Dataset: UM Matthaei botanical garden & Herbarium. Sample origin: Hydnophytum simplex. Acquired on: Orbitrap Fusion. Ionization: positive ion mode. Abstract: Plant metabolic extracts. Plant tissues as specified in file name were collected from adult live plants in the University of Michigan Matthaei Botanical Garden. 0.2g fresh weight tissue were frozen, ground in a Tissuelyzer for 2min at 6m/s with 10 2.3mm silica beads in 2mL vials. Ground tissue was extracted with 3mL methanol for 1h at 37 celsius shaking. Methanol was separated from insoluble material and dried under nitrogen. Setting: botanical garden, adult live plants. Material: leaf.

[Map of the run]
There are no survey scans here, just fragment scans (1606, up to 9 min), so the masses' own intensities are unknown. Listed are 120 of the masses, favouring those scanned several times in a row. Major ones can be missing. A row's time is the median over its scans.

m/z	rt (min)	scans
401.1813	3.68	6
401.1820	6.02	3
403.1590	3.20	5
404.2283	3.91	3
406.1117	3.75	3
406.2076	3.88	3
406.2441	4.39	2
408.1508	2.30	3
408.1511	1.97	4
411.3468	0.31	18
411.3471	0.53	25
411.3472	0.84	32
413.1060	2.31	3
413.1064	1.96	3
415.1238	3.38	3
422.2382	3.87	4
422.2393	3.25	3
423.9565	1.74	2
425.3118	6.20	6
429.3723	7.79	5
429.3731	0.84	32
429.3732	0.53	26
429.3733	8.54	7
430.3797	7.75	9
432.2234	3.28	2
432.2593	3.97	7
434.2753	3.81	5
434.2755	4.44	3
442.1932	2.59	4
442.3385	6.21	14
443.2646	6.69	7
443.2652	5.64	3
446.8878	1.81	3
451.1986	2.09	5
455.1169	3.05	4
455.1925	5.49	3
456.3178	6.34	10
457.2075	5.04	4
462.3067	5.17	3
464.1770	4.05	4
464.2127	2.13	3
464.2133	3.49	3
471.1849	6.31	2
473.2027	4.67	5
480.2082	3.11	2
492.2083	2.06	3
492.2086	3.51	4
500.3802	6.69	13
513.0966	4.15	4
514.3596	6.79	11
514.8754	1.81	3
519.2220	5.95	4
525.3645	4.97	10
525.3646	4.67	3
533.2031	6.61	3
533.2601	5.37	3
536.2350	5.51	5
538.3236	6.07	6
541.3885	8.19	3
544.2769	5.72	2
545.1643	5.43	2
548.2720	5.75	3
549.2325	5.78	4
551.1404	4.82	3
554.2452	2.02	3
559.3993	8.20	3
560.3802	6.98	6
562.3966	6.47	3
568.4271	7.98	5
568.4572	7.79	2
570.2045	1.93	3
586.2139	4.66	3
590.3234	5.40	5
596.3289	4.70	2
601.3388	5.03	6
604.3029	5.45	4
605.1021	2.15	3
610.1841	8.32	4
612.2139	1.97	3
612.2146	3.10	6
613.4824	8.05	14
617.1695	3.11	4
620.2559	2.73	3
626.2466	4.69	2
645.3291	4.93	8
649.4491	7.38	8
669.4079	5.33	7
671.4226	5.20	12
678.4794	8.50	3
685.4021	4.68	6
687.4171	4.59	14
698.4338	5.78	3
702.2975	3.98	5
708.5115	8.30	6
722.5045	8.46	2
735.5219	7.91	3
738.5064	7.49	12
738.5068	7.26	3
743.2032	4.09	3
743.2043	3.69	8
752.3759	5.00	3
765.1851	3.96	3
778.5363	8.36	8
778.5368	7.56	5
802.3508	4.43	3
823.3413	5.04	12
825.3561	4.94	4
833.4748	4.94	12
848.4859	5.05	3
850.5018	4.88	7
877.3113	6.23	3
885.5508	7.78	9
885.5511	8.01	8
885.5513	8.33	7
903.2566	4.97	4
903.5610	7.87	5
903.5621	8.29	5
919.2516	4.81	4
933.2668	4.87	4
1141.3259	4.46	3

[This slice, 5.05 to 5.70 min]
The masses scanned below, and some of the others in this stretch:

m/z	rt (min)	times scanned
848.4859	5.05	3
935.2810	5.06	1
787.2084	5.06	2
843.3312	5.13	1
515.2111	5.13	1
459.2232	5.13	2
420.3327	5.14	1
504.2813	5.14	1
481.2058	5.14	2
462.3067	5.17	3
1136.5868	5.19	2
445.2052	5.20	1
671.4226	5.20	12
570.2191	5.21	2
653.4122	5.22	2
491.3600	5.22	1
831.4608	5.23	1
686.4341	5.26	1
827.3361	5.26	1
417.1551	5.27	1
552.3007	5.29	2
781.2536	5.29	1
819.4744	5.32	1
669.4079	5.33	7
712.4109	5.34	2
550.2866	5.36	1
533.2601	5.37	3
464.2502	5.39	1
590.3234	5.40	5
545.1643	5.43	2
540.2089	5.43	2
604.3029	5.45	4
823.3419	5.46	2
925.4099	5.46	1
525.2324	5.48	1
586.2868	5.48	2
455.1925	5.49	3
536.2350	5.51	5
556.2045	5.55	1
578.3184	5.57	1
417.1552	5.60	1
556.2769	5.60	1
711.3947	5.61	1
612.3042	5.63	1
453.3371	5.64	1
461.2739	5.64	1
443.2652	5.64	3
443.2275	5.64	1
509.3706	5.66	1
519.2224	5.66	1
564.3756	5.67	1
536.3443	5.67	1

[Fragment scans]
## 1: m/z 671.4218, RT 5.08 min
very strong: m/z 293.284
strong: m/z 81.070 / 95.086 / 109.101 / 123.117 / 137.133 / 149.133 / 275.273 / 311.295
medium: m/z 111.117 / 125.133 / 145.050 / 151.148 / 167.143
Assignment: The ion is C32H63O14+. (p = 0.96).
Peak assignments:
- 311.295 C20H39O2+
- 293.284 C20H37O+
- 275.273 C20H35+
- 167.143 C11H19O+
- 151.148 C11H19+
- 149.133 C11H17+
- 145.050 C6H9O4+
- 137.133 C10H17+
- 125.133 C9H17+
- 123.117 C9H15+
- 111.117 C8H15+
- 109.101 C8H13+
- 95.086 C7H11+
- 81.070 C6H9+

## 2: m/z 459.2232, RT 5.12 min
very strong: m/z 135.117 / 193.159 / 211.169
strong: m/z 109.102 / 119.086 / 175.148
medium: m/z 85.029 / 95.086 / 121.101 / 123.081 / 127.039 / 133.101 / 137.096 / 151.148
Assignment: [M+H]+ of C22H34O10; a weak lead is CC1=CC(=O)CC(C)(C)C1CCC(C)OC1OC(COC(=O)CC(=O)O)C(O)C(O)C1O or something close to it. (p = 0.70). Likely class: Fatty Acyls.
Peak assignments:
- 211.169 C13H23O2+
- 193.159 C13H21O+
- 175.148 C13H19+
- 151.148 C11H19+
- 137.096 C9H13O+
- 135.117 C10H15+
- 133.101 C10H13+
- 127.039 C6H7O3+
- 123.081 C8H11O+
- 121.101 C9H13+
- 119.086 C9H11+
- 109.102 C8H13+
- 95.086 C7H11+
- 85.029 C4H5O2+

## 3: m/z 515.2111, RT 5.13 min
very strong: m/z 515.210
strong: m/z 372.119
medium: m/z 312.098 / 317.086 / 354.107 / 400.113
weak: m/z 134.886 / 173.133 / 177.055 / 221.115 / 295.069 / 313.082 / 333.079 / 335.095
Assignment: The ion is C22H36NaO12+. A better scan would help confirm this.

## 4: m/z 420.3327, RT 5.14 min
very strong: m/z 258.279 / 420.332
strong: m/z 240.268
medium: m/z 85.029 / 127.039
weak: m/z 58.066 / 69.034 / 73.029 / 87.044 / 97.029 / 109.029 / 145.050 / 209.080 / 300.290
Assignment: The ion is C22H46NO6+. (p = 0.99).
Peak assignments:
- 420.332 C22H46NO6+ precursor
- 258.279 C16H36NO+ (loss of C6H10O5)
- 240.268 C16H34N+ (loss of C6H12O6)
- 145.050 C6H9O4+
- 127.039 C6H7O3+
- 85.029 C4H5O2+

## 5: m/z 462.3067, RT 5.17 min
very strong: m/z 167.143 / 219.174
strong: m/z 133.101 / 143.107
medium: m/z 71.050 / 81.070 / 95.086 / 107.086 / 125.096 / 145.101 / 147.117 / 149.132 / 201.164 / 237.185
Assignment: C23H44NO8+; most likely C23H40O8 as [M+NH4]+. No structure assigned. (p = 0.81).
Peak assignments:
- 237.185 C15H25O2+
- 219.174 C15H23O+
- 201.164 C15H21+
- 167.143 C11H19O+
- 149.132 C11H17+
- 147.117 C11H15+
- 145.101 C11H13+
- 143.107 C8H15O2+
- 133.101 C10H13+
- 125.096 C8H13O+
- 107.086 C8H11+
- 95.086 C7H11+
- 81.070 C6H9+
- 71.050 C4H7O+

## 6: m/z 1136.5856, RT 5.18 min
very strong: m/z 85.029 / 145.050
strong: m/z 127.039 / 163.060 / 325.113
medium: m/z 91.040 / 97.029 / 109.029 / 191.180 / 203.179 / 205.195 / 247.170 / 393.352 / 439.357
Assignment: [M+NH4]+ of C54H86O24; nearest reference CC1(C)CCC2(C(=O)OC3OC(CO)C(O)C(O)C3O)CCC3(C)C(=CCC4C5(C)CCC(OC6OC(C(=O)O)C(OC7OC(CO)C(O)C(O)C7O)C(OC7OC(CO)C(O)C(O)C7O)C6O)C(C)(C)C5CCC43C)C2C1, or a close isomer. Compound class: Prenol lipids.
Peak assignments:
- 439.357 C30H47O2+
- 325.113 C12H21O10+
- 247.170 C16H23O2+
- 205.195 C15H25+
- 191.180 C14H23+
- 163.060 C6H11O5+
- 145.050 C6H9O4+
- 127.039 C6H7O3+
- 97.029 C5H5O2+
- 85.029 C4H5O2+

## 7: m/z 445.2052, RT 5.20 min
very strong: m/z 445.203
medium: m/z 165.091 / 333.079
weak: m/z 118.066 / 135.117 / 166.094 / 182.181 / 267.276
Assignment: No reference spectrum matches. No confident formula. Low-mass fragments fit 135.117 C10H15+, 118.066 C8H8N+.

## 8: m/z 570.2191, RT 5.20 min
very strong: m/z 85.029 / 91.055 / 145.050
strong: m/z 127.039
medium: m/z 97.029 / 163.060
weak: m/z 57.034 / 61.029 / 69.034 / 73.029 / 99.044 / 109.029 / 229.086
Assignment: [M+NH4]+ of C26H32O13; a weak lead is O=C(OCc1ccccc1)c1ccccc1OC1OC(COC2OC(CO)C(O)C(O)C2O)C(O)C(O)C1O or something close to it. (p = 0.52).
Peak assignments:
- 229.086 C14H13O3+
- 163.060 C6H11O5+
- 145.050 C6H9O4+
- 127.039 C6H7O3+
- 97.029 C5H5O2+
- 91.055 C7H7+
- 85.029 C4H5O2+
Structure candidates for C26H32O13 [M+NH4]+, most likely first:
- O=C(OCc1ccccc1)c1ccccc1OC1OC(COC2OC(CO)C(O)C(O)C2O)C(O)C(O)C1O: 18%
- other: 82%

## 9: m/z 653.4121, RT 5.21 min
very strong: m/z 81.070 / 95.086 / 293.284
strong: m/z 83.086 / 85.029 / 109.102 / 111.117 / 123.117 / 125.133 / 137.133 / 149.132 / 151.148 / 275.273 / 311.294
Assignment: C32H61O13+; most likely C32H60O13 as [M+H]+. No structure assigned. (p = 0.93).
Peak assignments:
- 311.294 C20H39O2+
- 293.284 C20H37O+
- 275.273 C20H35+
- 151.148 C11H19+
- 149.132 C11H17+
- 137.133 C10H17+
- 125.133 C9H17+
- 123.117 C9H15+
- 111.117 C8H15+
- 109.102 C8H13+
- 95.086 C7H11+
- 85.029 C4H5O2+
- 83.086 C6H11+
- 81.070 C6H9+

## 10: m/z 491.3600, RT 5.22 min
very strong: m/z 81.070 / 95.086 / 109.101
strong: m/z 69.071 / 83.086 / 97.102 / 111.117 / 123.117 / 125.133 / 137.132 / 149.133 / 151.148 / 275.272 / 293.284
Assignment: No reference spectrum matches. Ranked ion formulas (unconfirmed): C26H51O8+, score 0.38; C27H47N4O4+, score 0.08. Low-mass fragments fit 151.148 C11H19+, 149.133 C11H17+, 137.132 C10H17+, 125.133 C9H17+, 123.117 C9H15+, 111.117 C8H15+, 109.101 C8H13+, 97.102 C7H13+, 95.086 C7H11+, 83.086 C6H11+, 81.070 C6H9+, 69.071 C5H9+.

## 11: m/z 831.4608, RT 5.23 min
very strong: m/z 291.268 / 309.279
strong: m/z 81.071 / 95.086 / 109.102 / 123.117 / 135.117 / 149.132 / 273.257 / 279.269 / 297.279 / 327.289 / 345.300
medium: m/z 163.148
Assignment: Ion C38H71O19+; neutral C38H70O19, RDBE 4; structure open.
Peak assignments:
- 345.300 C20H41O4+
- 327.289 C20H39O3+
- 309.279 C20H37O2+
- 297.279 C19H37O2+
- 291.268 C20H35O+
- 279.269 C19H35O+
- 273.257 C20H33+
- 163.148 C12H19+
- 149.132 C11H17+
- 135.117 C10H15+
- 123.117 C9H15+
- 109.102 C8H13+
- 95.086 C7H11+
- 81.071 C6H9+

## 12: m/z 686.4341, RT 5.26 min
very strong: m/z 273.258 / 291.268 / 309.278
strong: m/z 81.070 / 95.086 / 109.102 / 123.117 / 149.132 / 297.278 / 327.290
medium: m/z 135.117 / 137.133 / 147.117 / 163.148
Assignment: C32H64NO14+; most likely C32H60O14 as [M+NH4]+. No structure assigned. (p = 0.97).
Peak assignments:
- 327.290 C20H39O3+
- 309.278 C20H37O2+
- 297.278 C19H37O2+
- 291.268 C20H35O+
- 273.258 C20H33+
- 163.148 C12H19+
- 149.132 C11H17+
- 147.117 C11H15+
- 137.133 C10H17+
- 135.117 C10H15+
- 123.117 C9H15+
- 109.102 C8H13+
- 95.086 C7H11+
- 81.070 C6H9+

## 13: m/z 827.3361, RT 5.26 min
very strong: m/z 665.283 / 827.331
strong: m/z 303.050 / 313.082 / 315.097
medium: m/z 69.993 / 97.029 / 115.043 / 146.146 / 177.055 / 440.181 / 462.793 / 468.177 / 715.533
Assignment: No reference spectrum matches. No confident formula. Mass differences fit C6H10O5 to 665.283. Low-mass fragments fit 97.029 C5H5O2+.

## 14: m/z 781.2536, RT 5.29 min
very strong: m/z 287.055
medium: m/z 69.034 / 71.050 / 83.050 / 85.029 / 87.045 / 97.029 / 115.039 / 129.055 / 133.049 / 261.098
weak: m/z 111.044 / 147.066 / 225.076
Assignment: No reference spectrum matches. No confident formula. Low-mass fragments fit 115.039 C5H7O3+, 97.029 C5H5O2+, 87.045 C4H7O2+, 85.029 C4H5O2+, 83.050 C5H7O+, 71.050 C4H7O+, 69.034 C4H5O+.

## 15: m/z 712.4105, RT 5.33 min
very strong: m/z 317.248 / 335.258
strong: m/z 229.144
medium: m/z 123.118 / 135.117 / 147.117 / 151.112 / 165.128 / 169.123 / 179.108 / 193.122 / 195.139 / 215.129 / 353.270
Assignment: Best ion formula, uncertain: C33H62NO15+. (p = 0.70).
Peak assignments:
- 353.270 C21H37O4+
- 335.258 C21H35O3+
- 317.248 C21H33O2+
- 229.144 C12H21O4+
- 215.129 C11H19O4+
- 195.139 C12H19O2+
- 193.122 C12H17O2+
- 179.108 C11H15O2+
- 169.123 C10H17O2+
- 165.128 C11H17O+
- 151.112 C10H15O+
- 147.117 C11H15+
- 135.117 C10H15+
- 123.118 C9H15+
Structure candidates for C33H58O15 [M+NH4]+, most likely first:
- CC(CCCCCCCCCCCCCC1OC(=O)C(C)C1C(=O)OC1OC(CO)C(O)C(O)C1O)OC1OC(CO)C(O)C(O)C1O: 40%
- other: 60%

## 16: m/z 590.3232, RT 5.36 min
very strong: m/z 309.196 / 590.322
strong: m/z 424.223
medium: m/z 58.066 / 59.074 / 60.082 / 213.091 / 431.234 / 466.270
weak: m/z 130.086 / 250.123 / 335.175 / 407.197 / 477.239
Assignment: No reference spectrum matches. No confident formula. Low-mass fragments fit 60.082 C3H10N+, 58.066 C3H8N+.

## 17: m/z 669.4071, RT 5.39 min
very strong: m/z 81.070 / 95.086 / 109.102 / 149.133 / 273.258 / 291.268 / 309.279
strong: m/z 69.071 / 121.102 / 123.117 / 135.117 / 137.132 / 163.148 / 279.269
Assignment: Elutes with scan 12, and the two masses fit one molecule, C32H60O14, as [M+NH4]+ there and [M+H]+ here. The ion is then C32H61O14+.
Peak assignments:
- 309.279 C20H37O2+
- 291.268 C20H35O+
- 279.269 C19H35O+
- 273.258 C20H33+
- 163.148 C12H19+
- 149.133 C11H17+
- 137.132 C10H17+
- 135.117 C10H15+
- 123.117 C9H15+
- 121.102 C9H13+
- 109.102 C8H13+
- 95.086 C7H11+
- 81.070 C6H9+
- 69.071 C5H9+

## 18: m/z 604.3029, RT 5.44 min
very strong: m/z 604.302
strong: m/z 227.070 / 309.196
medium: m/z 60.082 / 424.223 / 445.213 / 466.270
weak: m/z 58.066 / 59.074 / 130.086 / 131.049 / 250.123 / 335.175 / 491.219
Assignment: Best ion formula, uncertain: C34H42N3O7+. (p = 0.70).
Peak assignments:
- 604.302 C34H42N3O7+ precursor
- 491.219 C28H31N2O6+ (loss of C6H11NO)
- 466.270 C27H36N3O4+ (loss of C7H6O3)
- 445.213 C27H29N2O4+ (loss of C7H13NO3)
- 424.223 C24H30N3O4+ (loss of C10H12O3)
- 335.175 C21H23N2O2+
- 309.196 C20H25N2O+
- 250.123 C17H16NO+
- 227.070 C14H11O3+
- 131.049 C9H7O+
- 130.086 C6H12NO2+
- 60.082 C3H10N+
- 58.066 C3H8N+

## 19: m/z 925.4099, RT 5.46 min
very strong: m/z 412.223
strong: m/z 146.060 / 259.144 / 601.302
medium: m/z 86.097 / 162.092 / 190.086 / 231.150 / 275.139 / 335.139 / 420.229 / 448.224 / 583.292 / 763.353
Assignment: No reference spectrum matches. No confident formula. Mass differences fit C12H20O10 to 601.302. Low-mass fragments fit 86.097 C5H12N+.

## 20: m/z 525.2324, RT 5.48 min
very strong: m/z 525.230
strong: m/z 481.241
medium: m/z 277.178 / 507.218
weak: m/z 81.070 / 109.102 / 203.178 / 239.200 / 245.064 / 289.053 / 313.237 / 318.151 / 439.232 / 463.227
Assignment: C24H38NaO11+; most likely C24H38O11 as [M+Na]+. No structure assigned. (p = 0.86).
Peak assignments:
- 525.230 C24H38NaO11+ precursor
- 507.218 C24H36NaO10+ (loss of H2O)
- 481.241 C23H38NaO9+ (loss of CO2)
- 289.053 C9H14NaO9+
- 277.178 C15H26NaO3+
- 245.064 C8H14NaO7+
- 239.200 C15H27O2+
- 109.102 C8H13+
- 81.070 C6H9+

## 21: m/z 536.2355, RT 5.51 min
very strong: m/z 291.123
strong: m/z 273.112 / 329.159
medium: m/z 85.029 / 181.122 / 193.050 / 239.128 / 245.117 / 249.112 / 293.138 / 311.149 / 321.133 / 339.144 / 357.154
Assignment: Best ion formula, uncertain: C23H38NO13+. This spectrum alone may not be enough to confirm it. (p = 0.69).
Peak assignments:
- 357.154 C17H25O8+ (loss of C6H13NO5)
- 339.144 C17H23O7+ (loss of C6H15NO6)
- 329.159 C16H25O7+
- 311.149 C16H23O6+
- 293.138 C16H21O5+
- 291.123 C16H19O5+
- 273.112 C16H17O4+
- 249.112 C14H17O4+
- 245.117 C15H17O3+
- 239.128 C13H19O4+
- 193.050 C10H9O4+
- 181.122 C11H17O2+
- 85.029 C4H5O2+

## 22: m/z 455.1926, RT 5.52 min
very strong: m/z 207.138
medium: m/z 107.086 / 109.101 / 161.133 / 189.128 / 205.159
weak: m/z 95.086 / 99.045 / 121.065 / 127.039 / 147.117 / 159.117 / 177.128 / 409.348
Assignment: Best ion formula, uncertain: C22H31O10+. (p = 0.80).
Peak assignments:
- 207.138 C13H19O2+
- 205.159 C14H21O+
- 189.128 C13H17O+
- 177.128 C12H17O+
- 161.133 C12H17+
- 159.117 C12H15+
- 147.117 C11H15+
- 109.101 C8H13+
- 107.086 C8H11+
- 99.045 C5H7O2+

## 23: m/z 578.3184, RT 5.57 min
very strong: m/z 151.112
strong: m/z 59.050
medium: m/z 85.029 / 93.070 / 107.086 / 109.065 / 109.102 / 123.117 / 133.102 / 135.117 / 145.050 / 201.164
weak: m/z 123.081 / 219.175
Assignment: Best ion formula, uncertain: C27H48NO12+. (p = 0.53).
Peak assignments:
- 219.175 C15H23O+
- 201.164 C15H21+
- 151.112 C10H15O+
- 145.050 C6H9O4+
- 135.117 C10H15+
- 133.102 C10H13+
- 123.117 C9H15+
- 123.081 C8H11O+
- 109.102 C8H13+
- 109.065 C7H9O+
- 107.086 C8H11+
- 93.070 C7H9+
- 85.029 C4H5O2+
- 59.050 C3H7O+

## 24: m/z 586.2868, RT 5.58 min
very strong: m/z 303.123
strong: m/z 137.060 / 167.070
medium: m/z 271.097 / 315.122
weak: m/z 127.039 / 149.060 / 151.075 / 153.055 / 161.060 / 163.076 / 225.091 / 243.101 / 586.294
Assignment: C28H44NO12+; most likely C28H40O12 as [M+NH4]+. No structure assigned. (p = 0.73).
Peak assignments:
- 315.122 C18H19O5+
- 303.123 C17H19O5+
- 271.097 C16H15O4+
- 243.101 C15H15O3+
- 167.070 C9H11O3+
- 151.075 C9H11O2+
- 137.060 C8H9O2+

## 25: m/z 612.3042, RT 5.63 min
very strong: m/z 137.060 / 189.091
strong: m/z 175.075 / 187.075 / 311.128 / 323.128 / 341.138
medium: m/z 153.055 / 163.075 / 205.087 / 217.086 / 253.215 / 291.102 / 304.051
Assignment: C30H46NO12+; most likely C30H42O12 as [M+NH4]+. No structure assigned. (p = 0.88).
Peak assignments:
- 323.128 C20H19O4+
- 311.128 C19H19O4+
- 304.051 C7H14NO12+
- 291.102 C19H15O3+
- 217.086 C13H13O3+
- 205.087 C12H13O3+
- 189.091 C12H13O2+
- 187.075 C12H11O2+
- 175.075 C11H11O2+
- 163.075 C10H11O2+
- 153.055 C8H9O3+
- 137.060 C8H9O2+
Structure candidates for C30H42O12 [M+NH4]+, most likely first:
- CCCCOC(c1ccc(O)c(OC)c1)C1COC(c2ccc(O)c(OC)c2)C1COC1OC(CO)C(O)C(O)C1O: 34%
- CCCCOC(c1ccc(O)c(OC)c1)C1COC(c2ccc(OC3OC(CO)C(O)C(O)C3O)c(OC)c2)C1CO (in silico): 5%
- other: 61%

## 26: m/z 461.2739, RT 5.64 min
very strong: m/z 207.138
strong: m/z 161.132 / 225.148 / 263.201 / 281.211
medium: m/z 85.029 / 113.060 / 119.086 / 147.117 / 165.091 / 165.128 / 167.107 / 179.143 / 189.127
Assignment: Best ion formula, uncertain: C21H42NaO9+. This spectrum alone may not be enough to confirm it. (p = 0.51).
Peak assignments:
- 225.148 C13H21O3+
- 207.138 C13H19O2+
- 189.127 C13H17O+
- 179.143 C12H19O+
- 167.107 C10H15O2+
- 165.128 C11H17O+
- 165.091 C10H13O2+
- 161.132 C12H17+
- 147.117 C11H15+
- 119.086 C9H11+
- 113.060 C6H9O2+
- 85.029 C4H5O2+
Structure candidates for C21H42O9 [M+Na]+, most likely first:
- CC(O)COC(C)COC(C)COC(C)COC(C)COC(C)COCCC(=O)O: 11%
- CC(O)COC(C)COC(C)COC(C)COC(C)COC(C)COC(C)C(=O)O (in silico): 5%
- other: 84%

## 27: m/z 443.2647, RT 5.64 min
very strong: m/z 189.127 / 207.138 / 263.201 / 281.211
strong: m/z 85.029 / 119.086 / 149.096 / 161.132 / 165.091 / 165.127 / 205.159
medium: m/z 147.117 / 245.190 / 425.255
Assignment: Best ion formula, uncertain: C23H39O8+. (p = 0.85).
Peak assignments:
- 425.255 C23H37O7+ (loss of H2O)
- 281.211 C17H29O3+ (loss of C6H10O5)
- 263.201 C17H27O2+ (loss of C6H12O6)
- 245.190 C17H25O+ (loss of C6H14O7)
- 207.138 C13H19O2+
- 205.159 C14H21O+
- 189.127 C13H17O+
- 165.127 C11H17O+
- 165.091 C10H13O2+
- 161.132 C12H17+
- 149.096 C10H13O+
- 147.117 C11H15+
- 119.086 C9H11+
- 85.029 C4H5O2+

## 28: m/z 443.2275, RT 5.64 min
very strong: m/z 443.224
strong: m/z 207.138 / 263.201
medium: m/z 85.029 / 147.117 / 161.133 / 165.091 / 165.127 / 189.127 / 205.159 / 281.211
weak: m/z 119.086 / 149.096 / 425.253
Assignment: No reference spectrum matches. Ranked ion formulas (unconfirmed): C22H35O9+, score 0.63. Top candidate: [M+H]+ of C22H34O9. Assuming C22H35O9+: fragment formulas: 281.211 C17H29O3+, 263.201 C17H27O2+, 207.138 C13H19O2+, 205.159 C14H21O+, 189.127 C13H17O+, 165.127 C11H17O+, 165.091 C10H13O2+, 161.133 C12H17+, 149.096 C10H13O+, 147.117 C11H15+, 119.086 C9H11+, 85.029 C4H5O2+.

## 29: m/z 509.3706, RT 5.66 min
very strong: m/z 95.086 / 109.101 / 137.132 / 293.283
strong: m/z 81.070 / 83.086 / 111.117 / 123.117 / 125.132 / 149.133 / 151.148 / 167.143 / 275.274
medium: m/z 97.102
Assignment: Best ion formula, uncertain: C26H53O9+. (p = 0.58).
Peak assignments:
- 275.274 C20H35+
- 167.143 C11H19O+
- 151.148 C11H19+
- 149.133 C11H17+
- 137.132 C10H17+
- 125.132 C9H17+
- 123.117 C9H15+
- 111.117 C8H15+
- 109.101 C8H13+
- 97.102 C7H13+
- 95.086 C7H11+
- 83.086 C6H11+
- 81.070 C6H9+

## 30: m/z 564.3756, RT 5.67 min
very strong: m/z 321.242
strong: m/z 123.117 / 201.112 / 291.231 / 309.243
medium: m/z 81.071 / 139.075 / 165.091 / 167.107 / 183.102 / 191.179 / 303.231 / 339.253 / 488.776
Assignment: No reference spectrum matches. No confident formula. Low-mass fragments fit 123.117 C9H15+, 81.071 C6H9+.

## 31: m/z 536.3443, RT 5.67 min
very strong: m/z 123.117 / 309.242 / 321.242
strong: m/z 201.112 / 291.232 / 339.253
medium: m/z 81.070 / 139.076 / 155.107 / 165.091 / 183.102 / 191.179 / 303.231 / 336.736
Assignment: Best ion formula, uncertain: C26H50NO10+. This ion alone may not settle the call. (p = 0.52).
Peak assignments:
- 339.253 C20H35O4+ (loss of C6H15NO6)
- 309.242 C19H33O3+
- 291.232 C19H31O2+
- 201.112 C10H17O4+
- 191.179 C14H23+
- 183.102 C10H15O3+
- 165.091 C10H13O2+
- 155.107 C9H15O2+
- 139.076 C8H11O2+
- 123.117 C9H15+
- 81.070 C6H9+

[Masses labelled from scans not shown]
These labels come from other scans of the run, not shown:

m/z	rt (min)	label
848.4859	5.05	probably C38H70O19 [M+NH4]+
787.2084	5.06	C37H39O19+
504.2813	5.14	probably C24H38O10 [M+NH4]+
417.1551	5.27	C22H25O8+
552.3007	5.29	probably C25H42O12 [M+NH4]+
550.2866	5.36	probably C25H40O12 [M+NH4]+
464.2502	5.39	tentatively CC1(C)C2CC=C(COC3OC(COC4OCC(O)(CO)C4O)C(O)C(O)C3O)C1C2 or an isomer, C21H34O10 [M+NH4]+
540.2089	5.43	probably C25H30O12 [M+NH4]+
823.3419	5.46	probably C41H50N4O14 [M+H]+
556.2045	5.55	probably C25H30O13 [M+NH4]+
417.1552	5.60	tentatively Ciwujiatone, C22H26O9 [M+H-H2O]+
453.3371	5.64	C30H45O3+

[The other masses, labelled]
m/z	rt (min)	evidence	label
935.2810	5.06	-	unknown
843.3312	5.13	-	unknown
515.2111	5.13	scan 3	probably C22H36NaO12+
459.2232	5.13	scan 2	tentatively CC1=CC(=O)CC(C)(C)C1CCC(C)OC1OC(COC(=O)CC(=O)O)C(O)C(O)C1O or an isomer, C22H34O10 [M+H]+
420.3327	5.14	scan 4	C22H46NO6+
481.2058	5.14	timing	probably [M+Na]+ of the molecule that gives 459.2232 (C22H34O10)
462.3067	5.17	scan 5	probably C23H40O8 [M+NH4]+
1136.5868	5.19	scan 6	tentatively CC1(C)CCC2(C(=O)OC3OC(CO)C(O)C(O)C3O)CCC3(C)C(=CCC4C5(C)CCC(OC6OC(C(=O)O)C(OC7OC(CO)C(O)C(O)C7O)C(OC7OC(CO)C(O)C(O)C7O)C6O)C(C)(C)C5CCC43C)C2C1 or an isomer, C54H86O24 [M+NH4]+
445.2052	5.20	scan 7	unknown
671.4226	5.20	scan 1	C32H63O14+
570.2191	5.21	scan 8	tentatively O=C(OCc1ccccc1)c1ccccc1OC1OC(COC2OC(CO)C(O)C(O)C2O)C(O)C(O)C1O or an isomer, C26H32O13 [M+NH4]+
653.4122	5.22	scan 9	probably C32H60O13 [M+H]+
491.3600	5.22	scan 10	unknown
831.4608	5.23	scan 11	C38H71O19+
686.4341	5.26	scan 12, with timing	probably [M+NH4]+ of the molecule that gives 669.4079 (C32H60O14)
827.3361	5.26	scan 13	unknown
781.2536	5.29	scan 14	unknown
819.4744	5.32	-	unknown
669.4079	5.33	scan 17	probably C32H60O14 [M+H]+
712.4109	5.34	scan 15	tentatively C33H62NO15+
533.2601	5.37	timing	probably [M+H]+ of the molecule that gives 550.2866 (C25H40O12)
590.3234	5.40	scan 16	unknown
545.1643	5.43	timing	probably [M+Na]+ of the molecule that gives 540.2089 (C25H30O12)
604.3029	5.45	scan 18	tentatively C34H42N3O7+
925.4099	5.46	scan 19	unknown
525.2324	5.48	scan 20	probably C24H38O11 [M+Na]+
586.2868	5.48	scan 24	probably C28H40O12 [M+NH4]+
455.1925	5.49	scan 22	tentatively C22H31O10+
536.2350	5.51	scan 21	tentatively C23H38NO13+
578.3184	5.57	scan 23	tentatively C27H48NO12+
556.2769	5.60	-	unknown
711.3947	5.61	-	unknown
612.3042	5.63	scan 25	probably C30H42O12 [M+NH4]+
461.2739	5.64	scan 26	tentatively C21H42NaO9+
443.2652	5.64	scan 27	tentatively C23H39O8+
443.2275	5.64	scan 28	unknown
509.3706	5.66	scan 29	tentatively C26H53O9+
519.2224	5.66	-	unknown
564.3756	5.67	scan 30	unknown
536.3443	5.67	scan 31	tentatively C26H50NO10+

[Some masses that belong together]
- At 5.13 min, 2 masses probably come from one molecule, tentatively CC1=CC(=O)CC(C)(C)C1CCC(C)OC1OC(COC(=O)CC(=O)O)C(O)C(O)C1O or an isomer (C22H34O10): 459.2232 [M+H]+ and 481.2058 [M+Na]+.
- At 5.33 min, 2 masses probably come from one molecule, C32H60O14: 669.4079 [M+H]+ and 686.4341 [M+NH4]+.
- At 5.36 min, 2 masses probably come from one molecule, C25H40O12: 550.2866 [M+NH4]+ and 533.2601 [M+H]+.
- At 5.43 min, 2 masses probably come from one molecule, C25H30O12: 540.2089 [M+NH4]+ and 545.1643 [M+Na]+.